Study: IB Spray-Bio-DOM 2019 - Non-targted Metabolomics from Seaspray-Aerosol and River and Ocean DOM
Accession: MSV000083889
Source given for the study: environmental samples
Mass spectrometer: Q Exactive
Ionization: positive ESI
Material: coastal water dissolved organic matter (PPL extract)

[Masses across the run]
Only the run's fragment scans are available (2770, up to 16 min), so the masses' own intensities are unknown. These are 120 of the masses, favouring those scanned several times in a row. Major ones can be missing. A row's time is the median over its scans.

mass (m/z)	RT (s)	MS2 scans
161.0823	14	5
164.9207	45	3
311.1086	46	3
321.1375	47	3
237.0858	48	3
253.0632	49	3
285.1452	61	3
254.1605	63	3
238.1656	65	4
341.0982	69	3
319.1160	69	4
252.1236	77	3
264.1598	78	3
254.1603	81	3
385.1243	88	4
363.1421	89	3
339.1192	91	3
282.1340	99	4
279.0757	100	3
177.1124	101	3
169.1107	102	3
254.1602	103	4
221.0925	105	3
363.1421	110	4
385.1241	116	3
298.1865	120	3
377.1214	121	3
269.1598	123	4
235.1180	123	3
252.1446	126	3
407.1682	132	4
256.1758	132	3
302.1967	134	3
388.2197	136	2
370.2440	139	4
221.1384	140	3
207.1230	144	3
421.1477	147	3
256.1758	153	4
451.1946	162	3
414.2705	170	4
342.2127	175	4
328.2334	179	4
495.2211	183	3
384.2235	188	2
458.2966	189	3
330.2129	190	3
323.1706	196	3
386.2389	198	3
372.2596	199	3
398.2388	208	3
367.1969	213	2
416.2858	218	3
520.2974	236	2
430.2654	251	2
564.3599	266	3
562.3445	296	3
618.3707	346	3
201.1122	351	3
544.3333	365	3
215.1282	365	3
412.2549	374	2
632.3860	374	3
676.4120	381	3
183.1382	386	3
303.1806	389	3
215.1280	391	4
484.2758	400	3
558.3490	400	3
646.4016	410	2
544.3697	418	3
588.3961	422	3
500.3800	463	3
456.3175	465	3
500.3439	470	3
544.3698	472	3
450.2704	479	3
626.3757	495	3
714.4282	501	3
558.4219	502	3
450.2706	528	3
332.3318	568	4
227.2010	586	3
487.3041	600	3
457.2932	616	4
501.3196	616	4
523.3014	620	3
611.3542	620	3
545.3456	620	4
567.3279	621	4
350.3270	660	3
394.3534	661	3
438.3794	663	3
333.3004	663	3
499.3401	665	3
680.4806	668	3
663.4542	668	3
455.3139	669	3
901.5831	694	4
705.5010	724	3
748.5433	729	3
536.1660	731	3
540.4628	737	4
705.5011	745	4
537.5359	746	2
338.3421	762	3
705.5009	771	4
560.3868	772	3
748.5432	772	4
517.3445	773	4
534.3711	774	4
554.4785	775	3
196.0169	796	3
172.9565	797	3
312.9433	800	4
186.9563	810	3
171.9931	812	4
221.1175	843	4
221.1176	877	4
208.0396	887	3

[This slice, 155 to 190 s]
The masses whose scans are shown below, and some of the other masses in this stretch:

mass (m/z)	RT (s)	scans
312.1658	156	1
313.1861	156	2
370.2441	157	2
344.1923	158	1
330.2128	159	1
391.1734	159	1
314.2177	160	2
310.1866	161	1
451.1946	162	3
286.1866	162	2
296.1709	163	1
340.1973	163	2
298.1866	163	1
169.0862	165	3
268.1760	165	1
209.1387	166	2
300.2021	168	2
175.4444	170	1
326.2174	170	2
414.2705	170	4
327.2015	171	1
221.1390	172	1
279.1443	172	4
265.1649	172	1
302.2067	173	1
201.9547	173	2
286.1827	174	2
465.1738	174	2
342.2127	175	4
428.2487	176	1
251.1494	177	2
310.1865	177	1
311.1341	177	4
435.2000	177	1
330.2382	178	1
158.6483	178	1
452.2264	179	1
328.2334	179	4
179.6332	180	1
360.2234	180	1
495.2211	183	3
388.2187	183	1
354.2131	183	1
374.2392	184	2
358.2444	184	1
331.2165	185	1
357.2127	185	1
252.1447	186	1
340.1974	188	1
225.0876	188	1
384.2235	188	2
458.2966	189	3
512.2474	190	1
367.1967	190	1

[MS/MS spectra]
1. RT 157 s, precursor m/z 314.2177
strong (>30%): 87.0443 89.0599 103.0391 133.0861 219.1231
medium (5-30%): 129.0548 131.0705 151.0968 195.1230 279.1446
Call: Best ion formula, uncertain: C13H32NO7+. (p = 0.59).
Peaks:
  m/z 87.0443 C4H7O2+
  m/z 89.0599 C4H9O2+
  m/z 103.0391 C4H7O3+
  m/z 129.0548 C6H9O3+
  m/z 131.0705 C6H11O3+
  m/z 151.0968 C6H15O4+ (C7H17NO3 lost)
  m/z 195.1230 C8H19O5+ (C5H13NO2 lost)
  m/z 219.1231 C10H19O5+

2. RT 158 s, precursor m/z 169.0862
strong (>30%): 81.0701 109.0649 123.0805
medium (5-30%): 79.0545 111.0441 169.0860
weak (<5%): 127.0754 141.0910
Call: Likely formula C9H12O3 ([M+H]+, ion C9H13O3+). (p = 0.83).
Peaks:
  m/z 79.0545 C6H7+ (C3H6O3 lost)
  m/z 81.0701 C6H9+ (C3H4O3 lost)
  m/z 109.0649 C7H9O+ (C2H4O2 lost)
  m/z 111.0441 C6H7O2+ (C3H6O lost)
  m/z 123.0805 C8H11O+ (CH2O2 lost)
  m/z 169.0860 precursor
Possible structures for C9H12O3 [M+H]+ (probability):
  3-methyl-2-(3-oxobutyl)-2H-furan-5-one, CC(=O)CCC1OC(=O)C=C1C: 0.14
  3,5-dimethyl-5-(2-oxopropyl)furan-2-one, CC(=O)CC1(C)C=C(C)C(=O)O1: 0.14
  CC(=O)CCC1=C(C)COC1=O (in silico): 0.05
  something else: 0.67

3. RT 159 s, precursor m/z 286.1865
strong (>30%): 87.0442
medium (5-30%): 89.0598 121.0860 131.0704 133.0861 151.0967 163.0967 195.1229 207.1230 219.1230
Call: Likely formula C11H24O7 ([M+NH4]+, ion C11H28NO7+). (p = 0.87). Class: Organooxygen compounds.
Peaks:
  m/z 87.0442 C4H7O2+
  m/z 89.0598 C4H9O2+
  m/z 121.0860 C5H13O3+ (C6H15NO4 lost)
  m/z 131.0704 C6H11O3+
  m/z 151.0967 C6H15O4+ (C5H13NO3 lost)
  m/z 195.1229 C8H19O5+ (C3H9NO2 lost)
  m/z 207.1230 C9H19O5+
  m/z 219.1230 C10H19O5+
Possible structures for C11H24O7 [M+NH4]+ (probability):
  COC(O)COCCOCCOCCOCCO: 0.23
  something else: 0.77

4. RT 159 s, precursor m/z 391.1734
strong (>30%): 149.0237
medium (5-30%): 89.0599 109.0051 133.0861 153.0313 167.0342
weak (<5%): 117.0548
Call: Best ion formula, uncertain: C16H32KO8+. Another ion of the same compound would help confirm this. (p = 0.65).
Peaks:
  m/z 89.0599 C4H9O2+
  m/z 109.0051 C4H6KO+
  m/z 117.0548 C5H9O3+
  m/z 149.0237 C8H5O3+
  m/z 153.0313 C6H10KO2+
  m/z 167.0342 C8H7O4+

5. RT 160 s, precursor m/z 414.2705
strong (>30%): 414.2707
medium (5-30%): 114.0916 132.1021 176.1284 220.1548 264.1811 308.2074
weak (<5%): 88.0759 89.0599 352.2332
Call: Likely formula C18H39NO9 ([M+H]+, ion C18H40NO9+). (p = 0.92).
Peaks:
  m/z 88.0759 C4H10NO+
  m/z 89.0599 C4H9O2+
  m/z 114.0916 C6H12NO+
  m/z 132.1021 C6H14NO2+
  m/z 176.1284 C8H18NO3+
  m/z 220.1548 C10H22NO4+ (C8H18O5 lost)
  m/z 264.1811 C12H26NO5+ (C6H14O4 lost)
  m/z 308.2074 C14H30NO6+ (C4H10O3 lost)
  m/z 352.2332 C16H34NO7+ (C2H6O2 lost)
  m/z 414.2707 precursor

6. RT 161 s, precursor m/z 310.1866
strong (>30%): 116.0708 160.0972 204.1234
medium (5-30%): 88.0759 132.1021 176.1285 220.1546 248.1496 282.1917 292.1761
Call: Likely formula C13H27NO7 ([M+H]+, ion C13H28NO7+). (p = 0.95).
Peaks:
  m/z 88.0759 C4H10NO+
  m/z 116.0708 C5H10NO2+ (C8H18O5 lost)
  m/z 132.1021 C6H14NO2+ (C7H14O5 lost)
  m/z 160.0972 C7H14NO3+ (C6H14O4 lost)
  m/z 176.1285 C8H18NO3+ (C5H10O4 lost)
  m/z 204.1234 C9H18NO4+ (C4H10O3 lost)
  m/z 220.1546 C10H22NO4+ (C3H6O3 lost)
  m/z 248.1496 C11H22NO5+ (C2H6O2 lost)
  m/z 282.1917 C12H28NO6+ (CO lost)
  m/z 292.1761 C13H26NO6+ (H2O lost)

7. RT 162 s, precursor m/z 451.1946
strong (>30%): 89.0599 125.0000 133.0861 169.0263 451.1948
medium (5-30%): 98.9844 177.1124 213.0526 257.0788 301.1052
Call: Likely formula C16H35O12P ([M+H]+, ion C16H36O12P+). (p = 0.93).
Peaks:
  m/z 89.0599 C4H9O2+
  m/z 98.9844 H4O4P+
  m/z 125.0000 C2H6O4P+
  m/z 169.0263 C4H10O5P+
  m/z 213.0526 C6H14O6P+
  m/z 257.0788 C8H18O7P+ (C8H18O5 lost)
  m/z 301.1052 C10H22O8P+ (C6H14O4 lost)
  m/z 451.1948 precursor
Possible structures for C16H35O12P [M+H]+ (probability):
  O=P(O)(O)OCCOCCOCCOCCOCCOCCOCCOCCO (in silico): 0.10
  O=P(O)(OCCOCCOCCOCCO)OCCOCCOCCOCCO (in silico): 0.06
  something else: 0.84

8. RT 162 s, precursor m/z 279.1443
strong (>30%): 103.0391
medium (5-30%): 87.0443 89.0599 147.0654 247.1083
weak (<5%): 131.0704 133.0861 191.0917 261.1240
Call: Ion formula C12H23O7+; adduct and structure open. (p = 0.91).
Peaks:
  m/z 87.0443 C4H7O2+ (C8H16O5 lost)
  m/z 89.0599 C4H9O2+ (C8H14O5 lost)
  m/z 103.0391 C4H7O3+ (C8H16O4 lost)
  m/z 147.0654 C6H11O4+ (C6H12O3 lost)
  m/z 191.0917 C8H15O5+ (C4H8O2 lost)

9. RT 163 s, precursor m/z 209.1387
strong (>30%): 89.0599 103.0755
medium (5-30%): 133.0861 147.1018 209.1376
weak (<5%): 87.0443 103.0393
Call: Likely COCCOCCOCCOCCO (C9H20O5, [M+H]+). (p = 0.82). Class: Organooxygen compounds.
Peaks:
  m/z 89.0599 C4H9O2+ (C5H12O3 lost)
  m/z 103.0393 C4H7O3+
  m/z 103.0755 C5H11O2+ (*CCOCCOC)
  m/z 147.1018 C7H15O3+ (*CCOCCOCCOC)
  m/z 209.1376 precursor
Possible structures for C9H20O5 [M+H]+ (probability):
  COCCOCCOCCOCCO: 0.82
  something else: 0.18

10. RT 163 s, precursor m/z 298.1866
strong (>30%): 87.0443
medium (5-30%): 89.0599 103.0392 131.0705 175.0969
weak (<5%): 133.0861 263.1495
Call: Likely formula C12H24O7 ([M+NH4]+, ion C12H28NO7+). (p = 0.99).
Peaks:
  m/z 87.0443 C4H7O2+
  m/z 89.0599 C4H9O2+
  m/z 103.0392 C4H7O3+
  m/z 131.0705 C6H11O3+
  m/z 263.1495 C12H23O6+ (H2O + NH3 lost)
Possible structures for C12H24O7 [M+NH4]+ (probability):
  O=CCOCCOCCOCCOCCOCCO: 0.19
  1,4,7,10,13,16-hexaoxacyclooctadecan-2-ol, OC1COCCOCCOCCOCCOCCO1: 0.06
  something else: 0.75

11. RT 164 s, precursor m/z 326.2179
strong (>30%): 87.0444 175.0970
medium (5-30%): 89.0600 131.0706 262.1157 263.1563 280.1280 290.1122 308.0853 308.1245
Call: Ion formula C14H32NO7+; adduct and structure open. Another ion of the same compound would help confirm this. (p = 0.93).
Peaks:
  m/z 87.0444 C4H7O2+
  m/z 89.0600 C4H9O2+
  m/z 131.0706 C6H11O3+
  m/z 175.0970 C8H15O4+

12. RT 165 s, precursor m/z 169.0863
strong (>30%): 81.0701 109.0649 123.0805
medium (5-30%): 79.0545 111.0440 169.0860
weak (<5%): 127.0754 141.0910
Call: Likely formula C9H12O3 ([M+H]+, ion C9H13O3+). (p = 0.83).
Peaks:
  m/z 79.0545 C6H7+ (C3H6O3 lost)
  m/z 81.0701 C6H9+ (C3H4O3 lost)
  m/z 109.0649 C7H9O+ (C2H4O2 lost)
  m/z 111.0440 C6H7O2+ (C3H6O lost)
  m/z 123.0805 C8H11O+ (CH2O2 lost)
  m/z 169.0860 precursor
Possible structures for C9H12O3 [M+H]+ (probability):
  3-methyl-2-(3-oxobutyl)-2H-furan-5-one, CC(=O)CCC1OC(=O)C=C1C: 0.14
  3,5-dimethyl-5-(2-oxopropyl)furan-2-one, CC(=O)CC1(C)C=C(C)C(=O)O1: 0.14
  CC(=O)CCC1=C(C)COC1=O (in silico): 0.05
  something else: 0.67

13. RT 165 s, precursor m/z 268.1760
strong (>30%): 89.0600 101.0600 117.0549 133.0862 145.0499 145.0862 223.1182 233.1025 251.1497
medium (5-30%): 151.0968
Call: Likely formula C11H22O6 ([M+NH4]+, ion C11H26NO6+). (p = 0.87).
Peaks:
  m/z 89.0600 C4H9O2+ (C7H17NO4 lost)
  m/z 101.0600 C5H9O2+
  m/z 117.0549 C5H9O3+
  m/z 145.0499 C6H9O4+
  m/z 145.0862 C7H13O3+
  m/z 151.0968 C6H15O4+ (C5H11NO2 lost)
  m/z 223.1182 C9H19O6+ (C2H7N lost)
  m/z 251.1497 C11H23O6+ (NH3 lost)

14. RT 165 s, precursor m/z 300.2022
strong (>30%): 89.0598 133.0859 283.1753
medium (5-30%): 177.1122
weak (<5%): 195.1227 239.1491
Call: Likely Hexaethylene glycol, OCCOCCOCCOCCOCCOCCO (C12H26O7, [M+NH4]+). (p = 0.77).
Peaks:
  m/z 89.0598 C4H9O2+ (*CCOCCO)
  m/z 283.1753 C12H27O7+ (NH3 lost)
Possible structures for C12H26O7 [M+NH4]+ (probability):
  Hexaethylene glycol, OCCOCCOCCOCCOCCOCCO: 0.77
  something else: 0.23

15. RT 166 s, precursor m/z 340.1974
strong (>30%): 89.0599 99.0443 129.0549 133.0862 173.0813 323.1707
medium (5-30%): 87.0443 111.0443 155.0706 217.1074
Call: Likely formula C14H26O8 ([M+NH4]+, ion C14H30NO8+). (p = 0.98).
Peaks:
  m/z 87.0443 C4H7O2+
  m/z 89.0599 C4H9O2+
  m/z 99.0443 C5H7O2+
  m/z 111.0443 C6H7O2+
  m/z 129.0549 C6H9O3+
  m/z 155.0706 C8H11O3+
  m/z 173.0813 C8H13O4+
  m/z 323.1707 C14H27O8+ (NH3 lost)
Possible structures for C14H26O8 [M+NH4]+ (probability):
  OCCOCCOCCOCCOC1COC2C(O)COC12: 0.44
  something else: 0.56

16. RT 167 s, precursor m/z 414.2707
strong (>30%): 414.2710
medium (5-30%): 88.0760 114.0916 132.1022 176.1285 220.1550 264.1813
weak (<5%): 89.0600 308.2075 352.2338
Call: Ion formula C18H40NO9+; adduct and structure open. (p = 0.93).
Peaks:
  m/z 88.0760 C4H10NO+
  m/z 89.0600 C4H9O2+
  m/z 114.0916 C6H12NO+
  m/z 132.1022 C6H14NO2+
  m/z 176.1285 C8H18NO3+
  m/z 220.1550 C10H22NO4+ (C8H18O5 lost)
  m/z 264.1813 C12H26NO5+ (C6H14O4 lost)
  m/z 308.2075 C14H30NO6+ (C4H10O3 lost)
  m/z 352.2338 C16H34NO7+ (C2H6O2 lost)
  m/z 414.2710 precursor

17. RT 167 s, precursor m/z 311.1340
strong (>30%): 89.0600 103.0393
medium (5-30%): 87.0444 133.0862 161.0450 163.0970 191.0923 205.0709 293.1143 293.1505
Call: Likely formula C12H22O9 ([M+H]+, ion C12H23O9+). (p = 0.92). Class: Carboxylic acids and derivatives.
Peaks:
  m/z 87.0444 C4H7O2+
  m/z 89.0600 C4H9O2+
  m/z 103.0393 C4H7O3+
  m/z 161.0450 C6H9O5+ (C6H14O4 lost)
  m/z 163.0970 C7H15O4+ (C5H8O5 lost)
  m/z 191.0923 C8H15O5+ (C4H8O4 lost)
  m/z 205.0709 C8H13O6+ (C4H10O3 lost)

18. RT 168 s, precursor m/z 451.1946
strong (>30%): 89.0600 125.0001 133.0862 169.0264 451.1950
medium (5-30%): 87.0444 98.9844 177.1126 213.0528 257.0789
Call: Likely formula C16H35O12P ([M+H]+, ion C16H36O12P+). (p = 0.93). Class: Organic phosphoric acids and derivatives.
Peaks:
  m/z 87.0444 C4H7O2+
  m/z 89.0600 C4H9O2+
  m/z 98.9844 H4O4P+
  m/z 125.0001 C2H6O4P+
  m/z 169.0264 C4H10O5P+
  m/z 213.0528 C6H14O6P+
  m/z 257.0789 C8H18O7P+ (C8H18O5 lost)
  m/z 451.1950 precursor
Possible structures for C16H35O12P [M+H]+ (probability):
  O=P(O)(O)OCCOCCOCCOCCOCCOCCOCCOCCO (in silico): 0.10
  O=P(O)(OCCOCCOCCOCCO)OCCOCCOCCOCCO (in silico): 0.06
  something else: 0.84

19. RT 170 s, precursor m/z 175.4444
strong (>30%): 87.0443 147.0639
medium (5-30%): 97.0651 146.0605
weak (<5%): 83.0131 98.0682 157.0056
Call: Unassigned.

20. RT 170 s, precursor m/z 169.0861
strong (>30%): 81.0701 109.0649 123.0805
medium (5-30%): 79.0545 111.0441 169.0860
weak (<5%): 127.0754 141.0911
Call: Likely formula C9H12O3 ([M+H]+, ion C9H13O3+). (p = 0.83).
Peaks:
  m/z 79.0545 C6H7+ (C3H6O3 lost)
  m/z 81.0701 C6H9+ (C3H4O3 lost)
  m/z 109.0649 C7H9O+ (C2H4O2 lost)
  m/z 111.0441 C6H7O2+ (C3H6O lost)
  m/z 123.0805 C8H11O+ (CH2O2 lost)
  m/z 169.0860 precursor
Possible structures for C9H12O3 [M+H]+ (probability):
  3-methyl-2-(3-oxobutyl)-2H-furan-5-one, CC(=O)CCC1OC(=O)C=C1C: 0.14
  3,5-dimethyl-5-(2-oxopropyl)furan-2-one, CC(=O)CC1(C)C=C(C)C(=O)O1: 0.14
  CC(=O)CCC1=C(C)COC1=O (in silico): 0.05
  something else: 0.67

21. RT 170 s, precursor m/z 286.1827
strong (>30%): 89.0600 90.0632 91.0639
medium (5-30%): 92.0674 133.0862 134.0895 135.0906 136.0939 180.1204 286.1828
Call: Low-mass fragments fit 89.0600 C4H9O2+.

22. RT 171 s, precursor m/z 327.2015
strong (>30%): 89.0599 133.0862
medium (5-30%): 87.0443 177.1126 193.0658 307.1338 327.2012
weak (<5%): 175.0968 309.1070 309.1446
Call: Tentatively heptaethylene glycol, OCCOCCOCCOCCOCCOCCOCCO or a related isomer (C14H30O8, [M+H]+). (p = 0.68).
Peaks:
  m/z 87.0443 C4H7O2+
  m/z 89.0599 C4H9O2+
  m/z 175.0968 C8H15O4+
  m/z 327.2012 precursor
Possible structures for C14H30O8 [M+H]+ (probability):
  heptaethylene glycol, OCCOCCOCCOCCOCCOCCOCCO: 0.13
  something else: 0.87

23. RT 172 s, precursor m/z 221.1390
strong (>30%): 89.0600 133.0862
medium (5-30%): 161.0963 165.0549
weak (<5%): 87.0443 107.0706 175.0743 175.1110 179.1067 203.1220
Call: Likely formula C10H20O5 ([M+H]+, ion C10H21O5+). (p = 0.89). Class: Organooxygen compounds.
Peaks:
  m/z 89.0600 C4H9O2+ (C6H12O3 lost)
Possible structures (probability):
  15-Crown-5, C1COCCOCCOCCOCCO1 as [M+H]+: 0.36
  pentaethylene glycol, OCCOCCOCCOCCOCCO as [M+H-H2O]+: 0.20
  1,2,5,8,11-pentaoxacyclopentadecane, C1CCOOCCOCCOCCOC1 as [M+H]+: 0.05
  something else: 0.39

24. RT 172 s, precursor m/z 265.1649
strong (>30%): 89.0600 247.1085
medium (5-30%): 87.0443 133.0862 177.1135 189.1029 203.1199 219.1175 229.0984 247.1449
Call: Low-mass fragments fit 89.0600 C4H9O2+, 87.0443 C4H7O2+.

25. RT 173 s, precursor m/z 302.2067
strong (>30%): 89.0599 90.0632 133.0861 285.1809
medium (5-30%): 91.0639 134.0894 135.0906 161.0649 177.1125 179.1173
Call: Losses from the precursor: NH3 to 285.1809. Low-mass fragments fit 89.0599 C4H9O2+.

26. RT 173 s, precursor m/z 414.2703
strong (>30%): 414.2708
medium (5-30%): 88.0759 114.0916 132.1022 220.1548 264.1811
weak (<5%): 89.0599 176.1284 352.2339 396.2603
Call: Ion formula C18H40NO9+; adduct and structure open. (p = 0.93).
Peaks:
  m/z 88.0759 C4H10NO+
  m/z 89.0599 C4H9O2+
  m/z 114.0916 C6H12NO+
  m/z 132.1022 C6H14NO2+
  m/z 176.1284 C8H18NO3+
  m/z 220.1548 C10H22NO4+ (C8H18O5 lost)
  m/z 264.1811 C12H26NO5+ (C6H14O4 lost)
  m/z 352.2339 C16H34NO7+ (C2H6O2 lost)
  m/z 396.2603 C18H38NO8+ (H2O lost)
  m/z 414.2708 precursor

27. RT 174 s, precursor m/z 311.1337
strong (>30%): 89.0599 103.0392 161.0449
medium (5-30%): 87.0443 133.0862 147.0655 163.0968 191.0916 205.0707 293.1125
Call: Likely formula C12H22O9 ([M+H]+, ion C12H23O9+). (p = 0.93). Class: Carboxylic acids and derivatives.
Peaks:
  m/z 87.0443 C4H7O2+
  m/z 89.0599 C4H9O2+
  m/z 103.0392 C4H7O3+
  m/z 147.0655 C6H11O4+ (C6H12O5 lost)
  m/z 161.0449 C6H9O5+ (C6H14O4 lost)
  m/z 163.0968 C7H15O4+ (C5H8O5 lost)
  m/z 191.0916 C8H15O5+ (C4H8O4 lost)
  m/z 205.0707 C8H13O6+ (C4H10O3 lost)

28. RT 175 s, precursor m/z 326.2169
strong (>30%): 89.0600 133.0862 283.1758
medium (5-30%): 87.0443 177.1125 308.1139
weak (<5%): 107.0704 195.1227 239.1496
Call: Likely formula C14H28O7 ([M+NH4]+, ion C14H32NO7+). (p = 0.89).
Peaks:
  m/z 87.0443 C4H7O2+
  m/z 89.0600 C4H9O2+
  m/z 283.1758 C12H27O7+ (C2H5N lost)
Possible structures (probability):
  21-Crown-7, C1COCCOCCOCCOCCOCCOCCO1 as [M+NH4]+: 0.30
  C=COCCOCCOCCOCCOCCOCCO as [M+NH4]+: 0.12
  2-methyl-1,3,6,9,12,15,18-heptaoxacycloicosane, CC1OCCOCCOCCOCCOCCOCCO1 as [M+NH4]+: 0.07
  NCCOCCOCCOCCOCCOCCOCCO as [M+H]+: 0.03
  something else: 0.48

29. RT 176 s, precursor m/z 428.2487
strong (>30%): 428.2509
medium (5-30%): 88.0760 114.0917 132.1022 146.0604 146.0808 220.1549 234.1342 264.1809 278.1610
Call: Ranked ion formulas (unconfirmed): C18H38NO10+ 0.63. Under C18H38NO10+: peaks explained: 278.1610 C12H24NO6+, 264.1809 C12H26NO5+, 234.1342 C10H20NO5+, 220.1549 C10H22NO4+.

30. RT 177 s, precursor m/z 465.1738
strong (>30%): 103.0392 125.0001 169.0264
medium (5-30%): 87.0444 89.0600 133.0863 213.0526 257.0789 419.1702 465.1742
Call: Best ion formula, uncertain: C21H30NaO10+. (p = 0.56).
Peaks:
  m/z 87.0444 C4H7O2+
  m/z 89.0600 C4H9O2+
  m/z 103.0392 C4H7O3+
  m/z 169.0264 C9H6NaO2+
  m/z 213.0526 C11H10NaO3+
  m/z 257.0789 C13H14NaO4+
  m/z 465.1742 precursor

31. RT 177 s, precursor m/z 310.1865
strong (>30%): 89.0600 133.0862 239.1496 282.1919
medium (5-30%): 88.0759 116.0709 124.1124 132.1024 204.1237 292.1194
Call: Best ion formula, uncertain: C13H28NO7+. (p = 0.70).
Peaks:
  m/z 88.0759 C4H10NO+
  m/z 89.0600 C4H9O2+
  m/z 116.0709 C5H10NO2+ (C8H18O5 lost)
  m/z 124.1124 C8H14N+
  m/z 132.1024 C6H14NO2+ (C7H14O5 lost)
  m/z 204.1237 C9H18NO4+ (C4H10O3 lost)
  m/z 239.1496 C10H23O6+ (C3H5NO lost)
  m/z 282.1919 C12H28NO6+ (CO lost)
Possible structures for C13H27NO7 [M+H]+ (probability):
  O=CNCCOCCOCCOCCOCCOCCO (in silico): 0.11
  something else: 0.89

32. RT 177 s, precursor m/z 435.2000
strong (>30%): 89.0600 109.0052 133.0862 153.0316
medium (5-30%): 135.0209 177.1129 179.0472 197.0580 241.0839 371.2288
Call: Best ion formula, uncertain: C18H36KO9+. Another ion of the same compound would help confirm this. (p = 0.78).
Peaks:
  m/z 89.0600 C4H9O2+
  m/z 109.0052 C4H6KO+
  m/z 135.0209 C6H8KO+
  m/z 153.0316 C6H10KO2+
  m/z 179.0472 C8H12KO2+
  m/z 197.0580 C8H14KO3+
  m/z 241.0839 C10H18KO4+ (C8H18O5 lost)
  m/z 371.2288 C16H35O9+ (C2HK lost)

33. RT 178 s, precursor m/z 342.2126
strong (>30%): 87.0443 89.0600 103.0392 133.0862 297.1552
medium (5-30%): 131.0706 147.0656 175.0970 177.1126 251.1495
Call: Tentatively CCOC(=O)COCCOCCOCCOCCOCCO or a related isomer (C14H28O8, [M+NH4]+). (p = 0.51).
Peaks:
  m/z 87.0443 C4H7O2+
  m/z 89.0600 C4H9O2+
  m/z 103.0392 C4H7O3+
  m/z 131.0706 C6H11O3+
  m/z 147.0656 C6H11O4+
  m/z 175.0970 C8H15O4+
  m/z 251.1495 C11H23O6+ (C3H9NO2 lost)
  m/z 297.1552 C12H25O8+ (C2H7N lost)
Possible structures for C14H28O8 [M+NH4]+ (probability):
  CCOC(=O)COCCOCCOCCOCCOCCO: 0.42
  something else: 0.58

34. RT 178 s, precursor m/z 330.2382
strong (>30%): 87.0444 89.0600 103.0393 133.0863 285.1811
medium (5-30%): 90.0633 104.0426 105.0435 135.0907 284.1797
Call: Likely formula C16H31N3O4 ([M+H]+, ion C16H32N3O4+). (p = 0.73).
Peaks:
  m/z 87.0444 C4H7O2+
  m/z 103.0393 C4H7O3+
  m/z 285.1811 C14H25N2O4+ (C2H7N lost)
Possible structures for C16H31N3O4 [M+H]+ (probability):
  CCCCC(CN(O)C=O)C(=O)NC(C(=O)N(C)C)C(C)(C)C: 0.39
  something else: 0.61

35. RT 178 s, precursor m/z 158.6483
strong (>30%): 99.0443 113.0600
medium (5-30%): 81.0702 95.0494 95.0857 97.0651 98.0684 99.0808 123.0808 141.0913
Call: No confident match or formula.

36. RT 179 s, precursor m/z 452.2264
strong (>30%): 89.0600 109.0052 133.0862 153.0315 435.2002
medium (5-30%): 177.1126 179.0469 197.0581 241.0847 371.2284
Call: Likely formula C18H39NO9 ([M+K]+, ion C18H39KNO9+). Another ion of the same compound would help confirm this. (p = 0.78).
Peaks:
  m/z 89.0600 C4H9O2+
  m/z 109.0052 C4H6KO+
  m/z 153.0315 C6H10KO2+
  m/z 179.0469 C8H12KO2+
  m/z 197.0581 C8H14KO3+
  m/z 241.0847 C10H18KO4+
  m/z 371.2284 C16H35O9+ (C2H4KN lost)
  m/z 435.2002 C18H36KO9+ (NH3 lost)

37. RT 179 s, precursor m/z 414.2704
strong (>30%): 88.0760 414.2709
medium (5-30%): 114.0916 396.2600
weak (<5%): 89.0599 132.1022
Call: Ion formula C18H40NO9+; adduct and structure open. (p = 0.90).
Peaks:
  m/z 88.0760 C4H10NO+
  m/z 114.0916 C6H12NO+
  m/z 132.1022 C6H14NO2+
  m/z 396.2600 C18H38NO8+ (H2O lost)
  m/z 414.2709 precursor

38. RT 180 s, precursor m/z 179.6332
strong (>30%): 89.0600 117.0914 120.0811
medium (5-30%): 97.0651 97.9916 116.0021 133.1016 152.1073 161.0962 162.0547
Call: Not annotated.

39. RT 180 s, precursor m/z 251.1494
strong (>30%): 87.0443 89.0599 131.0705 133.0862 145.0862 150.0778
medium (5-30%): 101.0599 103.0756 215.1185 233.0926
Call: Likely formula C11H22O6 ([M+H]+, ion C11H23O6+). (p = 0.94).
Peaks:
  m/z 87.0443 C4H7O2+ (C7H16O4 lost)
  m/z 89.0599 C4H9O2+ (C7H14O4 lost)
  m/z 101.0599 C5H9O2+ (C6H14O4 lost)
  m/z 103.0756 C5H11O2+ (C6H12O4 lost)
  m/z 131.0705 C6H11O3+ (C5H12O3 lost)
  m/z 145.0862 C7H13O3+ (C4H10O3 lost)

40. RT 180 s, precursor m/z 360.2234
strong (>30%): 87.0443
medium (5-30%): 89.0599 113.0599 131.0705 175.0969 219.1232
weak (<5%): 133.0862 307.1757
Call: Ion formula C14H34NO9+; adduct and structure open. Another ion of the same compound would help confirm this. (p = 0.93).
Peaks:
  m/z 87.0443 C4H7O2+
  m/z 89.0599 C4H9O2+
  m/z 113.0599 C6H9O2+
  m/z 131.0705 C6H11O3+
  m/z 175.0969 C8H15O4+
  m/z 307.1757 C14H27O7+ (2 H2O + NH3 lost)

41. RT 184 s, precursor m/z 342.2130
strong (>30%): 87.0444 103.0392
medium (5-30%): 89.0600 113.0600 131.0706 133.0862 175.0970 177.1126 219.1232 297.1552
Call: Likely formula C14H28O8 ([M+NH4]+, ion C14H32NO8+). (p = 0.93).
Peaks:
  m/z 87.0444 C4H7O2+
  m/z 89.0600 C4H9O2+
  m/z 103.0392 C4H7O3+
  m/z 113.0600 C6H9O2+
  m/z 131.0706 C6H11O3+
  m/z 175.0970 C8H15O4+
  m/z 297.1552 C12H25O8+ (C2H7N lost)
Possible structures for C14H28O8 [M+NH4]+ (probability):
  CCOC(=O)COCCOCCOCCOCCOCCO: 0.13
  formylmethyl hexaethylene glycol, O=CCOCCOCCOCCOCCOCCOCCO: 0.09
  something else: 0.78

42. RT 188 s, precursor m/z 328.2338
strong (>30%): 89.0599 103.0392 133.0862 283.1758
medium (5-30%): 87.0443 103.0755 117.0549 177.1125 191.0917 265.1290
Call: Likely formula C14H30O7 ([M+NH4]+, ion C14H34NO7+). (p = 0.90). Class: Organooxygen compounds.
Peaks:
  m/z 87.0443 C4H7O2+
  m/z 89.0599 C4H9O2+
  m/z 103.0392 C4H7O3+
  m/z 103.0755 C5H11O2+
  m/z 117.0549 C5H9O3+
  m/z 283.1758 C12H27O7+ (C2H7N lost)

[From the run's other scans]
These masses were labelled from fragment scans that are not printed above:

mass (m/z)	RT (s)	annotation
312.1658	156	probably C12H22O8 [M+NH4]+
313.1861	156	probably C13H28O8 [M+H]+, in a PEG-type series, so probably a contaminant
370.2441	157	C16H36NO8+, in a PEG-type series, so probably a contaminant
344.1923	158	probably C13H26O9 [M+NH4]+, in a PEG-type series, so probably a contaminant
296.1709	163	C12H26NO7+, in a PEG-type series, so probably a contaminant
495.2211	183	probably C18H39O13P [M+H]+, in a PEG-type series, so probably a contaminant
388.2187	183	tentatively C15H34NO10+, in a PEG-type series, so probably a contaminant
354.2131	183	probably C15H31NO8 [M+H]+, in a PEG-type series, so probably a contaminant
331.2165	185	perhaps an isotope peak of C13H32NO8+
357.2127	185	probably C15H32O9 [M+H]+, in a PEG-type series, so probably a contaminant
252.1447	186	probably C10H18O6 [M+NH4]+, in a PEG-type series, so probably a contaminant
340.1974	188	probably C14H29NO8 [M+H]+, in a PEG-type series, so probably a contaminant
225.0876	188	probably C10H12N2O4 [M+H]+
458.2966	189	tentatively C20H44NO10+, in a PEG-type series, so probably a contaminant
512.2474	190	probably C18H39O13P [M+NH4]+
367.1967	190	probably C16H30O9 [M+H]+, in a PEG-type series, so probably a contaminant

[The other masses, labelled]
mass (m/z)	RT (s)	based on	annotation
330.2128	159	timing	probably [M+NH4]+ of the molecule that gives 313.1861 (C13H28O8), in a PEG-type series, so probably a contaminant
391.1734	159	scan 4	tentatively C16H32KO8+
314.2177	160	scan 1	tentatively C13H32NO7+, in a PEG-type series, so probably a contaminant
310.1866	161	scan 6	probably C13H27NO7 [M+H]+, in a PEG-type series, so probably a contaminant
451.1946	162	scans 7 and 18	probably C16H35O12P [M+H]+, in a PEG-type series, so probably a contaminant
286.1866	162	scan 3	probably C11H24O7 [M+NH4]+, in a PEG-type series, so probably a contaminant
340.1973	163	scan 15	probably C14H26O8 [M+NH4]+, in a PEG-type series, so probably a contaminant
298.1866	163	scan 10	probably C12H24O7 [M+NH4]+, in a PEG-type series, so probably a contaminant
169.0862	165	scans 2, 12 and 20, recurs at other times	probably C9H12O3 [M+H]+ (perhaps background, or a peak's tail)
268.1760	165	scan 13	probably C11H22O6 [M+NH4]+
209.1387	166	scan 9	likely COCCOCCOCCOCCO, C9H20O5 [M+H]+, usually a lab contaminant
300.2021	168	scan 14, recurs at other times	likely Hexaethylene glycol, C12H26O7 [M+NH4]+, usually a lab contaminant (perhaps background, or a peak's tail)
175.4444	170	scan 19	unknown
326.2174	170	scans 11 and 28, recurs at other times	probably C14H28O7 [M+NH4]+ (perhaps background, or a peak's tail)
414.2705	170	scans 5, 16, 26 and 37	probably C18H39NO9 [M+H]+, in a PEG-type series, so probably a contaminant
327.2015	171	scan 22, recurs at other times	tentatively heptaethylene glycol or an isomer, C14H30O8 [M+H]+, usually a lab contaminant (perhaps background, or a peak's tail)
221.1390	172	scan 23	probably C10H20O5 [M+H]+
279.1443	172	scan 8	C12H23O7+
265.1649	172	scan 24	unknown
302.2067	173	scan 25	unknown
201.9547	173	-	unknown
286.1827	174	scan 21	unknown
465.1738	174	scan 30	tentatively C21H30NaO10+
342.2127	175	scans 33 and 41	tentatively CCOC(=O)COCCOCCOCCOCCOCCO or an isomer, C14H28O8 [M+NH4]+, usually a lab contaminant
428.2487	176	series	probably a PEG-type polymer or detergent, in a series with steps of C2H4O
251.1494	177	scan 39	probably C11H22O6 [M+H]+
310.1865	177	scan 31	tentatively C13H28NO7+, in a PEG-type series, so probably a contaminant
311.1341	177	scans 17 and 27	probably C12H22O9 [M+H]+
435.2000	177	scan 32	tentatively C18H36KO9+
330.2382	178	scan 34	probably C16H31N3O4 [M+H]+
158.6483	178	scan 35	unknown
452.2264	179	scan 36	probably C18H39NO9 [M+K]+
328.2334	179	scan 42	probably C14H30O7 [M+NH4]+, in a PEG-type series, so probably a contaminant
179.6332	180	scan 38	unknown
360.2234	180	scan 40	probably C14H34NO9+
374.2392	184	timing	probably [M+NH4]+ of the molecule that gives 357.2127 (C15H32O9), in a PEG-type series, so probably a contaminant
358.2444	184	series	probably a PEG-type polymer or detergent, in a series with steps of C2H4O
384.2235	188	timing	probably [M+NH4]+ of the molecule that gives 367.1967 (C16H30O9), in a PEG-type series, so probably a contaminant

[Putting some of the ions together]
- At 156 s, 2 masses probably come from one molecule, C13H28O8, in a PEG-type series, so probably a contaminant: 313.1861 [M+H]+ and 330.2128 [M+NH4]+.
- At 185 s, 2 masses probably come from one molecule, C15H32O9, in a PEG-type series, so probably a contaminant: 357.2127 [M+H]+ and 374.2392 [M+NH4]+.
- At 190 s, 2 masses probably come from one molecule, C16H30O9, in a PEG-type series, so probably a contaminant: 367.1967 [M+H]+ and 384.2235 [M+NH4]+.